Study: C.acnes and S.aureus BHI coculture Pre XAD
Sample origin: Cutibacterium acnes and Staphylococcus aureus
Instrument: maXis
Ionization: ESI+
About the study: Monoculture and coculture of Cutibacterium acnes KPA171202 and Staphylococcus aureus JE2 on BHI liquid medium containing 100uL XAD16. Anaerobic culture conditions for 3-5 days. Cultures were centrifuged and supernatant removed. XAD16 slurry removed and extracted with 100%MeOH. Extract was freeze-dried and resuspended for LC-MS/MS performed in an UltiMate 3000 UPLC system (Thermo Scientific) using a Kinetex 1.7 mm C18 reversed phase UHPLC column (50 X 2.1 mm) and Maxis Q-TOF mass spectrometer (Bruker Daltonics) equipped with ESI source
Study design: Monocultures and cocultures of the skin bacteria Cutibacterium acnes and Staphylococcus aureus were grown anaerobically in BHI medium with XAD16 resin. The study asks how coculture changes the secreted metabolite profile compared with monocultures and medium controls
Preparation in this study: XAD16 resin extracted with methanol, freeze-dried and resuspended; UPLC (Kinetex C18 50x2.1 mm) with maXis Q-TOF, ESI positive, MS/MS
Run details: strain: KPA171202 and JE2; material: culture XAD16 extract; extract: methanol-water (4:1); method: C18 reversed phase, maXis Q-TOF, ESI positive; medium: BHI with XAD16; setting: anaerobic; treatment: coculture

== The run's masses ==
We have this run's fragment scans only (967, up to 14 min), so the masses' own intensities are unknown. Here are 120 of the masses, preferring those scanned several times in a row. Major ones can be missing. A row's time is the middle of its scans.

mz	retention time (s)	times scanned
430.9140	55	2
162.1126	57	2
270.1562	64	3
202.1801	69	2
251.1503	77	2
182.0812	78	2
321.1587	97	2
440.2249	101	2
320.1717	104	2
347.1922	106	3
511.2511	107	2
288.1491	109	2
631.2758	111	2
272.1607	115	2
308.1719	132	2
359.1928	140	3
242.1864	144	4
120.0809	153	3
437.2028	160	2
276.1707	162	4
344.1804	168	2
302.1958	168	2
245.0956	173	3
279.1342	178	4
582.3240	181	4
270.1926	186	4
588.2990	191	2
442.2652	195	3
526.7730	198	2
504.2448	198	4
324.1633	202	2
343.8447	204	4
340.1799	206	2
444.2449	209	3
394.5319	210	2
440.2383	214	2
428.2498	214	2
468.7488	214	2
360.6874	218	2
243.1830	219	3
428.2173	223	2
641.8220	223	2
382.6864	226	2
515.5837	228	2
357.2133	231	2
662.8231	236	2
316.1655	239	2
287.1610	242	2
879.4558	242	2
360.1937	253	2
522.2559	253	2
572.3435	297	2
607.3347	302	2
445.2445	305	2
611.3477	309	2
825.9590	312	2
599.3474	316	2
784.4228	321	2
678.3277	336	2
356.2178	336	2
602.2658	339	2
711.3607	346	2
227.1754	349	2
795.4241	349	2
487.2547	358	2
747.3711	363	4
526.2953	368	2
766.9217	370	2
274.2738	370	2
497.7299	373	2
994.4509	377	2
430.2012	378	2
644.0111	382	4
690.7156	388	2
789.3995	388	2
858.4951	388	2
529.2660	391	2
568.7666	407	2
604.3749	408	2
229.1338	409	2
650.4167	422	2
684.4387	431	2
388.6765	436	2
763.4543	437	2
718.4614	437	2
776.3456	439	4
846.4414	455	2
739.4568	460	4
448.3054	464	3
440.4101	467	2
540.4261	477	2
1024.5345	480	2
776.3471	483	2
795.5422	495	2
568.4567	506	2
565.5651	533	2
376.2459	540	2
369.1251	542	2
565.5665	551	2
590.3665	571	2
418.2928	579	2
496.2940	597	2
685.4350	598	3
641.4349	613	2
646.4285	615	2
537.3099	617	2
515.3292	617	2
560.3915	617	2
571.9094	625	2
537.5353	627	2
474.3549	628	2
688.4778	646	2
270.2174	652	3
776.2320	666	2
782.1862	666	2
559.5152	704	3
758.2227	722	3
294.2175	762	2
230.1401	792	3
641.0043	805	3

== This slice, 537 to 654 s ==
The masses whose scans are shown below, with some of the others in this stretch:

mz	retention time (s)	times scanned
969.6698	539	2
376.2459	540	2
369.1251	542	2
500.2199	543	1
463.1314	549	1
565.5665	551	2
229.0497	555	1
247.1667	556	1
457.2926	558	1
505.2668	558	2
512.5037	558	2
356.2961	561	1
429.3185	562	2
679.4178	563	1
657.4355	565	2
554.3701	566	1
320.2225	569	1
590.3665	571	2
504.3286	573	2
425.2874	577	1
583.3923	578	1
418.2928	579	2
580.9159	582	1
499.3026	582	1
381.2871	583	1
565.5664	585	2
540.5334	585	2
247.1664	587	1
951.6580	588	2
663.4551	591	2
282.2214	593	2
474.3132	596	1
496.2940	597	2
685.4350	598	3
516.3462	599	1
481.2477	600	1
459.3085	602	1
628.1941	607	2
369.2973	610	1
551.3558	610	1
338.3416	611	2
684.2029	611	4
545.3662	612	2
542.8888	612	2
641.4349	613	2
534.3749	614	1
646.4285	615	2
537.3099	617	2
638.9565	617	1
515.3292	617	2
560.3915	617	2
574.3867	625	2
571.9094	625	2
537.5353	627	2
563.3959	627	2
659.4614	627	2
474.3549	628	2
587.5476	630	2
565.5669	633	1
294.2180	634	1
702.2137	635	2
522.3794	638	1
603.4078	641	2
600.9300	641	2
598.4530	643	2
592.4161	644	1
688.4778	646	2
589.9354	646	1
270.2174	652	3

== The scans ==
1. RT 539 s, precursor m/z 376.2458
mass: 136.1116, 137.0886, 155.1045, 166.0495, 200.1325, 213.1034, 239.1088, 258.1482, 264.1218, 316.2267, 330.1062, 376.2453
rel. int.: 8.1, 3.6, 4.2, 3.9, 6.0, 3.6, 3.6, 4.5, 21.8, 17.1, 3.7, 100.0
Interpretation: Tentative composition C20H35NNaO4+. (p = 0.73).
Annotated peaks:
  136.1116 = C9H14N+
  155.1045 = C7H16NaO2+
  166.0495 = C8H8NO3+
  264.1218 = C12H19NNaO4+
  316.2267 = C20H30NO2+
  376.2453 = C20H35NNaO4+ precursor

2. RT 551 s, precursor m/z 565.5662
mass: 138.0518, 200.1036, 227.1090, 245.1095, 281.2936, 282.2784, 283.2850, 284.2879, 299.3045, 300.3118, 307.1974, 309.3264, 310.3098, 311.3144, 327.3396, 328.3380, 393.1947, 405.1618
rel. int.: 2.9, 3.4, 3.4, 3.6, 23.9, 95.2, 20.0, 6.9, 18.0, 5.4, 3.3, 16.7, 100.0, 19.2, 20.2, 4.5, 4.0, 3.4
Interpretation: The ion is C36H73N2O2+. A better scan would help confirm this.

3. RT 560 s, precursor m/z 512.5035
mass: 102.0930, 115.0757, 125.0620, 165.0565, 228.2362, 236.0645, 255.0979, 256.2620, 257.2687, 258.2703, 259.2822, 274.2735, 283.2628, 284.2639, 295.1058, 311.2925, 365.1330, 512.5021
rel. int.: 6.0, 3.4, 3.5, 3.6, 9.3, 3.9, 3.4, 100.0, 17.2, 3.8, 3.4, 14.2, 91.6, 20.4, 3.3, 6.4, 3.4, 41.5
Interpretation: The ion is C32H66NO3+. A better scan would help confirm this.

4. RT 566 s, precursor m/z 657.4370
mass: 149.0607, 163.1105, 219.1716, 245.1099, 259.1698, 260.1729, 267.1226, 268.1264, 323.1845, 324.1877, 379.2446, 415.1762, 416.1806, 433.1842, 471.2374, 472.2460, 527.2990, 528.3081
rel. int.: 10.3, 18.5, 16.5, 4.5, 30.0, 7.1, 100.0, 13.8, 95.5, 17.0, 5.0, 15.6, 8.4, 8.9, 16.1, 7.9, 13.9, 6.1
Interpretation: [M+H]+ of C39H60O8; best candidate, uncertain: CC(C)(C)c1cc(CCC(=O)OCC(CO)(CO)COC(=O)CCc2cc(C(C)(C)C)c(O)c(C(C)(C)C)c2)cc(C(C)(C)C)c1O.

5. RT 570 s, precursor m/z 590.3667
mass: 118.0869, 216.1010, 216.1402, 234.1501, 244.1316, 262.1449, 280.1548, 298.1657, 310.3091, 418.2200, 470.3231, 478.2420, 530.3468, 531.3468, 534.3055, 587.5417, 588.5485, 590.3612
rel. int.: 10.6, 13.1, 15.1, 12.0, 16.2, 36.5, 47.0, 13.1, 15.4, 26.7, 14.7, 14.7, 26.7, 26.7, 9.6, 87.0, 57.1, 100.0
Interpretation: Precursor loses C4H8 to 534.3055, C2H4O2 to 530.3468. Low-mass fragments fit 118.0869 C5H12NO2+.

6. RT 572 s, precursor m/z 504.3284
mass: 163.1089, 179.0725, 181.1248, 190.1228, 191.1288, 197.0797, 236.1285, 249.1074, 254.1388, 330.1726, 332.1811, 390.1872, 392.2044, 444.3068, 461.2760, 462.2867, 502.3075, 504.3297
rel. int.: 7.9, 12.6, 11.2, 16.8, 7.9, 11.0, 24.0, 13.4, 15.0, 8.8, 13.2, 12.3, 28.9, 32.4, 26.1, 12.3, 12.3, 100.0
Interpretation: Tentative composition C27H47NNaO6+. A better scan would help confirm this. (p = 0.68).
Annotated peaks:
  163.1089 = C9H16NaO+
  179.0725 = C13H9N+•
  190.1228 = C12H16NO+
  197.0797 = C8H14NaO4+
  236.1285 = C13H18NO3+
  254.1388 = C13H20NO4+
  392.2044 = C19H31NNaO6+
  461.2760 = C24H40NNaO6+•
  504.3297 = C27H47NNaO6+ precursor

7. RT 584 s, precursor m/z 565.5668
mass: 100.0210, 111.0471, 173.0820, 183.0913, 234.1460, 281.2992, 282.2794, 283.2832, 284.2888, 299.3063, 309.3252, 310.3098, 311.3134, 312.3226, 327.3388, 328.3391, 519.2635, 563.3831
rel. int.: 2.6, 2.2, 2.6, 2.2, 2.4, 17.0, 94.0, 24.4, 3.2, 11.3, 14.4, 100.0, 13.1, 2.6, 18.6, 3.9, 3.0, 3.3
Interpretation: [M+H]+ of C36H72N2O2; probably N-[2-(hexadecanoylamino)ethyl]octadecanamide, CCCCCCCCCCCCCCCCCC(=O)NCCNC(=O)CCCCCCCCCCCCCCC or a near isomer. (p = 0.73). Likely class: Fatty Acyls. A better scan would help confirm this.
Annotated peaks:
  282.2794 = C18H36NO+
  299.3063 = C18H39N2O+
  310.3098 = C20H40NO+

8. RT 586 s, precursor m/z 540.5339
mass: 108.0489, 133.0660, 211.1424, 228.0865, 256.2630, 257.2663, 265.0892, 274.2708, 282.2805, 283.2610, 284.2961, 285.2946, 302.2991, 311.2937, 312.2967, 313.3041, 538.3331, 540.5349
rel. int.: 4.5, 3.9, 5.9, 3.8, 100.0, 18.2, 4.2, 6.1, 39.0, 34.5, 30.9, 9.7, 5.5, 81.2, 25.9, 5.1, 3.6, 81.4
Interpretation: Tentative composition C34H70NO3+. A better scan would help confirm this. (p = 0.86).
Annotated peaks:
  256.2630 = C16H34NO+
  282.2805 = C18H36NO+
  284.2961 = C18H38NO+
  540.5349 = C34H70NO3+ precursor

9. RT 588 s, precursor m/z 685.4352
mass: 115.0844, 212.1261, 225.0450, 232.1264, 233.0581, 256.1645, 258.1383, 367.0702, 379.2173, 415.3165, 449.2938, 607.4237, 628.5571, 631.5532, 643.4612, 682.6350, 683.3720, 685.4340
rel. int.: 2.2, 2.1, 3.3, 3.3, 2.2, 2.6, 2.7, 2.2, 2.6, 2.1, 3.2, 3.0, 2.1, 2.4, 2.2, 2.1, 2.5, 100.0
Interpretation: The ion is C42H63NaO4P+. Another ion of the same compound would help confirm this.

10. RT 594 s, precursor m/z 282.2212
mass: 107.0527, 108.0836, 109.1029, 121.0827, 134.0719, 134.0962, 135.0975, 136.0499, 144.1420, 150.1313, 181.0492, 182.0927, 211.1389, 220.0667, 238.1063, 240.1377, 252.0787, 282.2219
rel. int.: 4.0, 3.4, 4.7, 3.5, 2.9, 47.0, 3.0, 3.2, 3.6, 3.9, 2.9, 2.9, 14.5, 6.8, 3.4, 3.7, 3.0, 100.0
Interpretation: Ion C20H28N+, likely [M+H]+ of C20H27N; structure open. A better scan would help confirm this. (p = 0.74).
Annotated peaks:
  134.0962 = C9H12N+
  282.2219 = C20H28N+ precursor

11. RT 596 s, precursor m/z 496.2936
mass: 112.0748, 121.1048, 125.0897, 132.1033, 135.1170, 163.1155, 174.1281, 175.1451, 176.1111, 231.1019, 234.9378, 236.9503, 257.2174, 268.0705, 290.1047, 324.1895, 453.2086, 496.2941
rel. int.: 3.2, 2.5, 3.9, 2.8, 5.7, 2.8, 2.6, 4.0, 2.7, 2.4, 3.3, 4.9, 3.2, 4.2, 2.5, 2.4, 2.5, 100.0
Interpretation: Tentative composition C28H44NNaO3P+. Another ion of the same compound would help confirm this.

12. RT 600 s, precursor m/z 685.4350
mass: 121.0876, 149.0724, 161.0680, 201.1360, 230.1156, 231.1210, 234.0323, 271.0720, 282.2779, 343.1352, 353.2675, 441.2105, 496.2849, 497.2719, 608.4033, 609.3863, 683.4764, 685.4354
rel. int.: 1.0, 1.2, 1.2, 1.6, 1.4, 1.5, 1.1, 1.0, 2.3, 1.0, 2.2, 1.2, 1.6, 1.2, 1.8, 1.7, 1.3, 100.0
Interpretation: Tentative composition C42H63NaO4P+. Another ion of the same compound would help confirm this.

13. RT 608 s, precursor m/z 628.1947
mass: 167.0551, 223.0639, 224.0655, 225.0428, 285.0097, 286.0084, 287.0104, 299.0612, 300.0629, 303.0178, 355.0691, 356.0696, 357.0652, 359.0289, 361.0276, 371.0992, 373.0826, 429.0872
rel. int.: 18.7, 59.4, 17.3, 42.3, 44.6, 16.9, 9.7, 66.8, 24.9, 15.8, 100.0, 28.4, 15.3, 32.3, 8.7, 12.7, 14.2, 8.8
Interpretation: Likely siloxane background ion. (p = 0.95)

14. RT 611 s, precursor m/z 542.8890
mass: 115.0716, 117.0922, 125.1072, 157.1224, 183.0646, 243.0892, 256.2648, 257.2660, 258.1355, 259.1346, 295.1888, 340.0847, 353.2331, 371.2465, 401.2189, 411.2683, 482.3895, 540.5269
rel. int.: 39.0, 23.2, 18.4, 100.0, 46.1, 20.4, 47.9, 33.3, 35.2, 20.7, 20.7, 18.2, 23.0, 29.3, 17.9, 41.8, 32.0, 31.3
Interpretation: Low-mass fragments fit 157.1224 C9H17O2+, 125.1072 C7H13N2+.

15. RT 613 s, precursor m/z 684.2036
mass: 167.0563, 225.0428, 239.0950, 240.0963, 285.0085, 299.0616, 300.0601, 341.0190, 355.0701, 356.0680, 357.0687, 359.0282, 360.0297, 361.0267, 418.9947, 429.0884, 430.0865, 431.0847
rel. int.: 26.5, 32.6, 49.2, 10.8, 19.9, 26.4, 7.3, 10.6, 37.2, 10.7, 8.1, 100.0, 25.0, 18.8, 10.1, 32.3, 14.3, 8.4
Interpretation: Likely siloxane background ion. (p = 0.95)

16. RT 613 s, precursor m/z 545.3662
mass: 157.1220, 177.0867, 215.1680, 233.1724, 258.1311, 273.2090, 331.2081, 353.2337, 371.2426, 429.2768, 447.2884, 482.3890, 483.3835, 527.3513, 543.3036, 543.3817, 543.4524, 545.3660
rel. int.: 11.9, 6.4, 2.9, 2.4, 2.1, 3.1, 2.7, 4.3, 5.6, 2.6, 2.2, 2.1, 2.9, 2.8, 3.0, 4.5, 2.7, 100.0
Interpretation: Tentative composition C27H54NaO9+. Another ion of the same compound would help confirm this.

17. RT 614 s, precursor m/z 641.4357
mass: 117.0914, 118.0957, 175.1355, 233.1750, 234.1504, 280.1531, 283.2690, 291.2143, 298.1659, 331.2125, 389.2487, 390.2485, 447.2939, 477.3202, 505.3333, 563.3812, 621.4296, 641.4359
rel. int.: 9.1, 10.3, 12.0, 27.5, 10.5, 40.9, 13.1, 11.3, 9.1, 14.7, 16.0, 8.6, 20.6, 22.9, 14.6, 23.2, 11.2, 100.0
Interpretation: Precursor loses HF to 621.4296. Low-mass fragments fit 117.0914 C6H13O2+.

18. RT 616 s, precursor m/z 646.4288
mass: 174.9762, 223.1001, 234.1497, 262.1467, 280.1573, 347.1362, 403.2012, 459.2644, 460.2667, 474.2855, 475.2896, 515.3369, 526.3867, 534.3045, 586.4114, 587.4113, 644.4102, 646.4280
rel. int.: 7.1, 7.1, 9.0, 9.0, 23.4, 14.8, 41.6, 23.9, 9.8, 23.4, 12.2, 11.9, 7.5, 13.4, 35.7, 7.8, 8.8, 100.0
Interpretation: Tentative composition C35H61NNaO8+. A better scan would help confirm this.

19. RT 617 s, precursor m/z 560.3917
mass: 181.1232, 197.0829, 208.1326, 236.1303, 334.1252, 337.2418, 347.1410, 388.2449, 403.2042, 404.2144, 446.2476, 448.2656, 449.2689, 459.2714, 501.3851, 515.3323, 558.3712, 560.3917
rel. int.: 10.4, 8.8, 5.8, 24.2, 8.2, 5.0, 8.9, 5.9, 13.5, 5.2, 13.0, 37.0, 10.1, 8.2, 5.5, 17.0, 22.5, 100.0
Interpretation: Tentative composition C31H55NNaO6+. A better scan would help confirm this.

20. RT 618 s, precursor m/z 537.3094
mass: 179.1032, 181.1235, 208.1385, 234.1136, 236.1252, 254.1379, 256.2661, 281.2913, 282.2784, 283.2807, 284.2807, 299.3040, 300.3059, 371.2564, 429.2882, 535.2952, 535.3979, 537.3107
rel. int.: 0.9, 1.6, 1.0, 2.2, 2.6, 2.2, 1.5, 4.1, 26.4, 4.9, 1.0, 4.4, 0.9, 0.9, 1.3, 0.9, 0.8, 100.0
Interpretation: Tentative composition C31H47NaO4P+. Another ion of the same compound would help confirm this.

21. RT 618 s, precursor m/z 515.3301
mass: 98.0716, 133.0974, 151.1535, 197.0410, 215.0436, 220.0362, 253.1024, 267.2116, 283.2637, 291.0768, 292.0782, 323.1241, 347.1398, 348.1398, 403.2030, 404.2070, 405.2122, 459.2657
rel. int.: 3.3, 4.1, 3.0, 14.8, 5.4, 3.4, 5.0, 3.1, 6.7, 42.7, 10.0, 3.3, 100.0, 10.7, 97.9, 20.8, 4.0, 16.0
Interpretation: Ion C31H48O4P+, likely [M+H]+ of C31H47O4P; structure open.

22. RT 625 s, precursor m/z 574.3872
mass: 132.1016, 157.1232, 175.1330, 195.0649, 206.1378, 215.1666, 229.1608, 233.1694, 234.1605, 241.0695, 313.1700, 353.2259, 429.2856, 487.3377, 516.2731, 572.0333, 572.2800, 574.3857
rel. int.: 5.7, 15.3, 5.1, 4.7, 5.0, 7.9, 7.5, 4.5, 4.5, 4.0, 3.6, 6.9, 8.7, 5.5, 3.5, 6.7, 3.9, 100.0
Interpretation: Low-mass fragments fit 132.1016 C6H14NO2+.

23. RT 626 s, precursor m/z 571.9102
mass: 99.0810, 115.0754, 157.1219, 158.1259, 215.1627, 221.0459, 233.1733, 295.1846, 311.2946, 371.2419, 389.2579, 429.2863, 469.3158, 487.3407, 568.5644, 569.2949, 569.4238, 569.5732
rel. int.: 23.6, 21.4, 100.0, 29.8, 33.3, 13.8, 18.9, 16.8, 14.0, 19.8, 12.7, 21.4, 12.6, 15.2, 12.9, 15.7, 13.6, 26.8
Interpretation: Low-mass fragments fit 115.0754 C6H11O2+, 99.0810 C6H11O+.

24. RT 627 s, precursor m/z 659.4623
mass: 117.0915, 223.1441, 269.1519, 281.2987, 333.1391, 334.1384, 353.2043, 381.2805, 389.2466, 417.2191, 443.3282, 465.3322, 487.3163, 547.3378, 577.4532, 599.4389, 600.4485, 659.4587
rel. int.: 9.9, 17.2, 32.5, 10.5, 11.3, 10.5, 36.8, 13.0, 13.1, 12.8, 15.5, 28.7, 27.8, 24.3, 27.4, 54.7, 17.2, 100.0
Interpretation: Low-mass fragments fit 117.0915 C6H13O2+.

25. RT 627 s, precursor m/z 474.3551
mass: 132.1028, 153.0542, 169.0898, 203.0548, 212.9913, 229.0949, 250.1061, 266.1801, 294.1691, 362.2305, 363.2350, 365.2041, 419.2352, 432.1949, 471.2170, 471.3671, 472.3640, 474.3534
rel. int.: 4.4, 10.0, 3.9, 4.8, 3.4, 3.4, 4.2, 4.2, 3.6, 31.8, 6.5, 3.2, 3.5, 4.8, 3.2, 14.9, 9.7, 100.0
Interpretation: No confident match or formula.

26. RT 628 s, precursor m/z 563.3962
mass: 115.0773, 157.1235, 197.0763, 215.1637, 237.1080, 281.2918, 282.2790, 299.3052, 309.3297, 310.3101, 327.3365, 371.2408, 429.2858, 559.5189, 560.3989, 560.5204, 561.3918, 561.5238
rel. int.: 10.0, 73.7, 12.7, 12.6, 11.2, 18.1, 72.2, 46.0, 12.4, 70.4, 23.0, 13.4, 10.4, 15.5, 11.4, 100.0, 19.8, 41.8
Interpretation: No annotation.

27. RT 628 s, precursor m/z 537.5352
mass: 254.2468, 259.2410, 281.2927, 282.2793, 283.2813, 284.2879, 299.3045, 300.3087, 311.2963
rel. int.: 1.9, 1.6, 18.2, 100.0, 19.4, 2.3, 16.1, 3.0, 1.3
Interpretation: [M+H]+ of C34H68N2O2; a weak lead is N-[2-(hexadecanoylamino)ethyl]hexadecanamide, CCCCCCCCCCCCCCCC(=O)NCCNC(=O)CCCCCCCCCCCCCCC or something close to it. A better scan would help confirm this. (p = 0.70).
Annotated peaks:
  282.2793 = C18H36NO+

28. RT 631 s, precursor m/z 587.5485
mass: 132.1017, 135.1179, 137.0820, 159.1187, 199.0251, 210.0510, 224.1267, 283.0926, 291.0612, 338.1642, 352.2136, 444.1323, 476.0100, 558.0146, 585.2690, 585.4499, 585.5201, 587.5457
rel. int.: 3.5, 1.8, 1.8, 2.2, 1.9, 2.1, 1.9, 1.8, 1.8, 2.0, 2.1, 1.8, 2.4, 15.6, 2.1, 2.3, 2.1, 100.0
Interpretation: Low-mass fragments fit 137.0820 C6H9N4+, 132.1017 C6H14NO2+.

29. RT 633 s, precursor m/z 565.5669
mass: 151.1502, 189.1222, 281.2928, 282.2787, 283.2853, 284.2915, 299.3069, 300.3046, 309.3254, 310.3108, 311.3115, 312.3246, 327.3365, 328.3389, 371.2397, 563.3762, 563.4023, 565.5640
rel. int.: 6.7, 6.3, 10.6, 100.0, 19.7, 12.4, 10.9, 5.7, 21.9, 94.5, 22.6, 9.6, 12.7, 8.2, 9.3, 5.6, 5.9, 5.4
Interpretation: [M+H]+ of C36H72N2O2; a weak lead is N-[2-(hexadecanoylamino)ethyl]octadecanamide, CCCCCCCCCCCCCCCCCC(=O)NCCNC(=O)CCCCCCCCCCCCCCC or something close to it. A better scan would help confirm this. (p = 0.69).
Annotated peaks:
  282.2787 = C18H36NO+
  299.3069 = C18H39N2O+
  310.3108 = C20H40NO+
  327.3365 = C20H43N2O+
  565.5640 = C36H73N2O2+ precursor

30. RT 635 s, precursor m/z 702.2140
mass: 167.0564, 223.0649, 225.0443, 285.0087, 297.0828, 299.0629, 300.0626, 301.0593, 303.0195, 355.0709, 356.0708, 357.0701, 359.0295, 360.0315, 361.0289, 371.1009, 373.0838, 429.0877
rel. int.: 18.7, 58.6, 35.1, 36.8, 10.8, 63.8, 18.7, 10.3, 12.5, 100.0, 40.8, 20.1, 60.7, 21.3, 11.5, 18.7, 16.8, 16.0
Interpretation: Likely siloxane background ion. (p = 0.95)

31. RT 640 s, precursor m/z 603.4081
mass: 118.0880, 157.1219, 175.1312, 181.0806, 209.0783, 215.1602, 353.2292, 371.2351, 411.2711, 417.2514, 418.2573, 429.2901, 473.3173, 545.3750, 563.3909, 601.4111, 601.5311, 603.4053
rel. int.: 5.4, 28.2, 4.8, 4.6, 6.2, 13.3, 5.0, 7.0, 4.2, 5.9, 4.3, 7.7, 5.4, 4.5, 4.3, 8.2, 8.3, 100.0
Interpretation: Tentative composition C30H60NaO10+. A better scan would help confirm this.

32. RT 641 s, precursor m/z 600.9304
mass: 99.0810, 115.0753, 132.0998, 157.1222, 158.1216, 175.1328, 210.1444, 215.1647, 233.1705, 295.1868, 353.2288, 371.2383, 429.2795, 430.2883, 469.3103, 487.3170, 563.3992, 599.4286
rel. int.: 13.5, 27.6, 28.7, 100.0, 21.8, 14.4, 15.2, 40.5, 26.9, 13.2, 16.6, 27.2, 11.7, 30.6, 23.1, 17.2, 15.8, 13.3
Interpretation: Low-mass fragments fit 157.1222 C9H17O2+, 115.0753 C6H11O2+, 99.0810 C6H11O+.

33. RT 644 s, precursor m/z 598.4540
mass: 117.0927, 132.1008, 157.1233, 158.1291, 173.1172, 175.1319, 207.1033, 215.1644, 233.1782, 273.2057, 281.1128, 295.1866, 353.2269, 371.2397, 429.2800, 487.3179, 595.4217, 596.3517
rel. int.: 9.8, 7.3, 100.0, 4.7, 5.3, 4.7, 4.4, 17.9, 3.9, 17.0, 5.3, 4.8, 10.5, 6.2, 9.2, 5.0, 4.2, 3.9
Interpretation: Tentative composition C30H64NO10+. (p = 0.56).
Annotated peaks:
  157.1233 = C9H17O2+
  173.1172 = C9H17O3+
  215.1644 = C12H23O3+
  273.2057 = C15H29O4+

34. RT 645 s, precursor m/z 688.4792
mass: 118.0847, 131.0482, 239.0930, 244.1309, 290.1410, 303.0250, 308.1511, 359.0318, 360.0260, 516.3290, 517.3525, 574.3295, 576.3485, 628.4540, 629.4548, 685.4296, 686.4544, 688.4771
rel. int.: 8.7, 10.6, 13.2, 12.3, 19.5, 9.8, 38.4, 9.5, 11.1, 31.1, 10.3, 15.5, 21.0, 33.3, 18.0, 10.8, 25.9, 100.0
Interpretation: Tentative composition C40H66NO8+. A better scan would help confirm this.

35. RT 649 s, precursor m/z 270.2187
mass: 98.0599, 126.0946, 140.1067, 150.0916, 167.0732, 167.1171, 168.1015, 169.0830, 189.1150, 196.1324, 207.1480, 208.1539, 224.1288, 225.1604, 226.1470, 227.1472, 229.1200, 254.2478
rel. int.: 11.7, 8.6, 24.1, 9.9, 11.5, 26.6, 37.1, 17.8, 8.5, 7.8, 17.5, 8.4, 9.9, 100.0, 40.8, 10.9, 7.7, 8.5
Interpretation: Tentative composition C14H28N3O2+. A better scan would help confirm this. (p = 0.87).
Annotated peaks:
  98.0599 = C5H8NO+
  140.1067 = C8H14NO+
  168.1015 = C9H14NO2+
  225.1604 = C12H21N2O2+ loss of C2H7N

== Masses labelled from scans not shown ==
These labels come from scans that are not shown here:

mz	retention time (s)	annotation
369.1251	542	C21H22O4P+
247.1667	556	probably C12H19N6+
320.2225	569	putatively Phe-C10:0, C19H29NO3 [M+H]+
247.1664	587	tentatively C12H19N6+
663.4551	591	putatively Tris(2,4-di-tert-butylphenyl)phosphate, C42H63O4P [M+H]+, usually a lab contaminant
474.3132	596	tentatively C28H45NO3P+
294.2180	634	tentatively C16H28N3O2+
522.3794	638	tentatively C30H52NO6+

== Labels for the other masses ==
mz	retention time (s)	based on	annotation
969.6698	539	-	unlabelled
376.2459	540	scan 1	tentatively C20H35NNaO4+
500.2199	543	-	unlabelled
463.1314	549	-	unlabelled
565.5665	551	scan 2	probably C36H73N2O2+
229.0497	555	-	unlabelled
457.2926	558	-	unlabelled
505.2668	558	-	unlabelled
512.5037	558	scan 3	probably C32H66NO3+
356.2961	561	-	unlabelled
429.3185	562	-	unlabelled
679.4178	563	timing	probably [M+Na]+ of the molecule that gives 657.4355 (C39H60O8), usually a lab contaminant
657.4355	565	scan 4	tentatively CC(C)(C)c1cc(CCC(=O)OCC(CO)(CO)COC(=O)CCc2cc(C(C)(C)C)c(O)c(C(C)(C)C)c2)cc(C(C)(C)C)c1O, C39H60O8 [M+H]+, usually a lab contaminant
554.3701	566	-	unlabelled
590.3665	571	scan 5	unlabelled
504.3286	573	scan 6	tentatively C27H47NNaO6+
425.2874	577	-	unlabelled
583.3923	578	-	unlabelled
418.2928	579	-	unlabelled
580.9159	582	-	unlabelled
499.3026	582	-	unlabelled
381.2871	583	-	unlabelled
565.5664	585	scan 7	likely N-[2-(hexadecanoylamino)ethyl]octadecanamide or an isomer, C36H72N2O2 [M+H]+, usually a lab contaminant
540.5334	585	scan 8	tentatively C34H70NO3+
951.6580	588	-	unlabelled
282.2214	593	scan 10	probably C20H27N [M+H]+
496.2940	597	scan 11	tentatively C28H44NNaO3P+
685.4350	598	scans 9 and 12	probably C42H63NaO4P+
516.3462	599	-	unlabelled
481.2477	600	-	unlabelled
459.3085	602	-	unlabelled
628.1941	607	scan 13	probably a siloxane background ion
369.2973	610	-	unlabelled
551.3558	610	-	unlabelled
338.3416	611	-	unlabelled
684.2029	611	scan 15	probably a siloxane background ion
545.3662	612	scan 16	tentatively C27H54NaO9+
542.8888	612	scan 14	unlabelled
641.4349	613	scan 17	unlabelled
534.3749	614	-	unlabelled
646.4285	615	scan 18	tentatively C35H61NNaO8+
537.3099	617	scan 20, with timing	probably [M+Na]+ of the molecule that gives 515.3292 (C31H47O4P)
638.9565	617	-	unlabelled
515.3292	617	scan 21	probably C31H47O4P [M+H]+
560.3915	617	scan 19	tentatively C31H55NNaO6+
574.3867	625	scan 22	unlabelled
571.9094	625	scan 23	unlabelled
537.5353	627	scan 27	tentatively N-[2-(hexadecanoylamino)ethyl]hexadecanamide or an isomer, C34H68N2O2 [M+H]+, usually a lab contaminant
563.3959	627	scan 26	unlabelled
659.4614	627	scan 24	unlabelled
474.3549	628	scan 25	unlabelled
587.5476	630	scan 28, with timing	probably [M+Na]+ of the molecule that gives 565.5669 (tentatively N-[2-(hexadecanoylamino)ethyl]octadecanamide or an isomer), usually a lab contaminant
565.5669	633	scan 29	tentatively N-[2-(hexadecanoylamino)ethyl]octadecanamide or an isomer, C36H72N2O2 [M+H]+, usually a lab contaminant
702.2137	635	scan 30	probably a siloxane background ion
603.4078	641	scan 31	tentatively C30H60NaO10+
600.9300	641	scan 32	unlabelled
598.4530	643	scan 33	tentatively C30H64NO10+
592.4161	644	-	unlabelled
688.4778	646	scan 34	tentatively C40H66NO8+
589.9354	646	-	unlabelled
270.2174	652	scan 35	tentatively C14H28N3O2+

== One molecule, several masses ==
- At 565 s, 2 masses probably come from one molecule, tentatively CC(C)(C)c1cc(CCC(=O)OCC(CO)(CO)COC(=O)CCc2cc(C(C)(C)C)c(O)c(C(C)(C)C)c2)cc(C(C)(C)C)c1O (C39H60O8), usually a lab contaminant: 657.4355 [M+H]+ and 679.4178 [M+Na]+.
- At 617 s, 2 masses probably come from one molecule, C31H47O4P: 515.3292 [M+H]+ and 537.3099 [M+Na]+.
- At 633 s, 2 masses probably come from one molecule, tentatively N-[2-(hexadecanoylamino)ethyl]octadecanamide or an isomer (C36H72N2O2), usually a lab contaminant: 565.5669 [M+H]+ and 587.5476 [M+Na]+.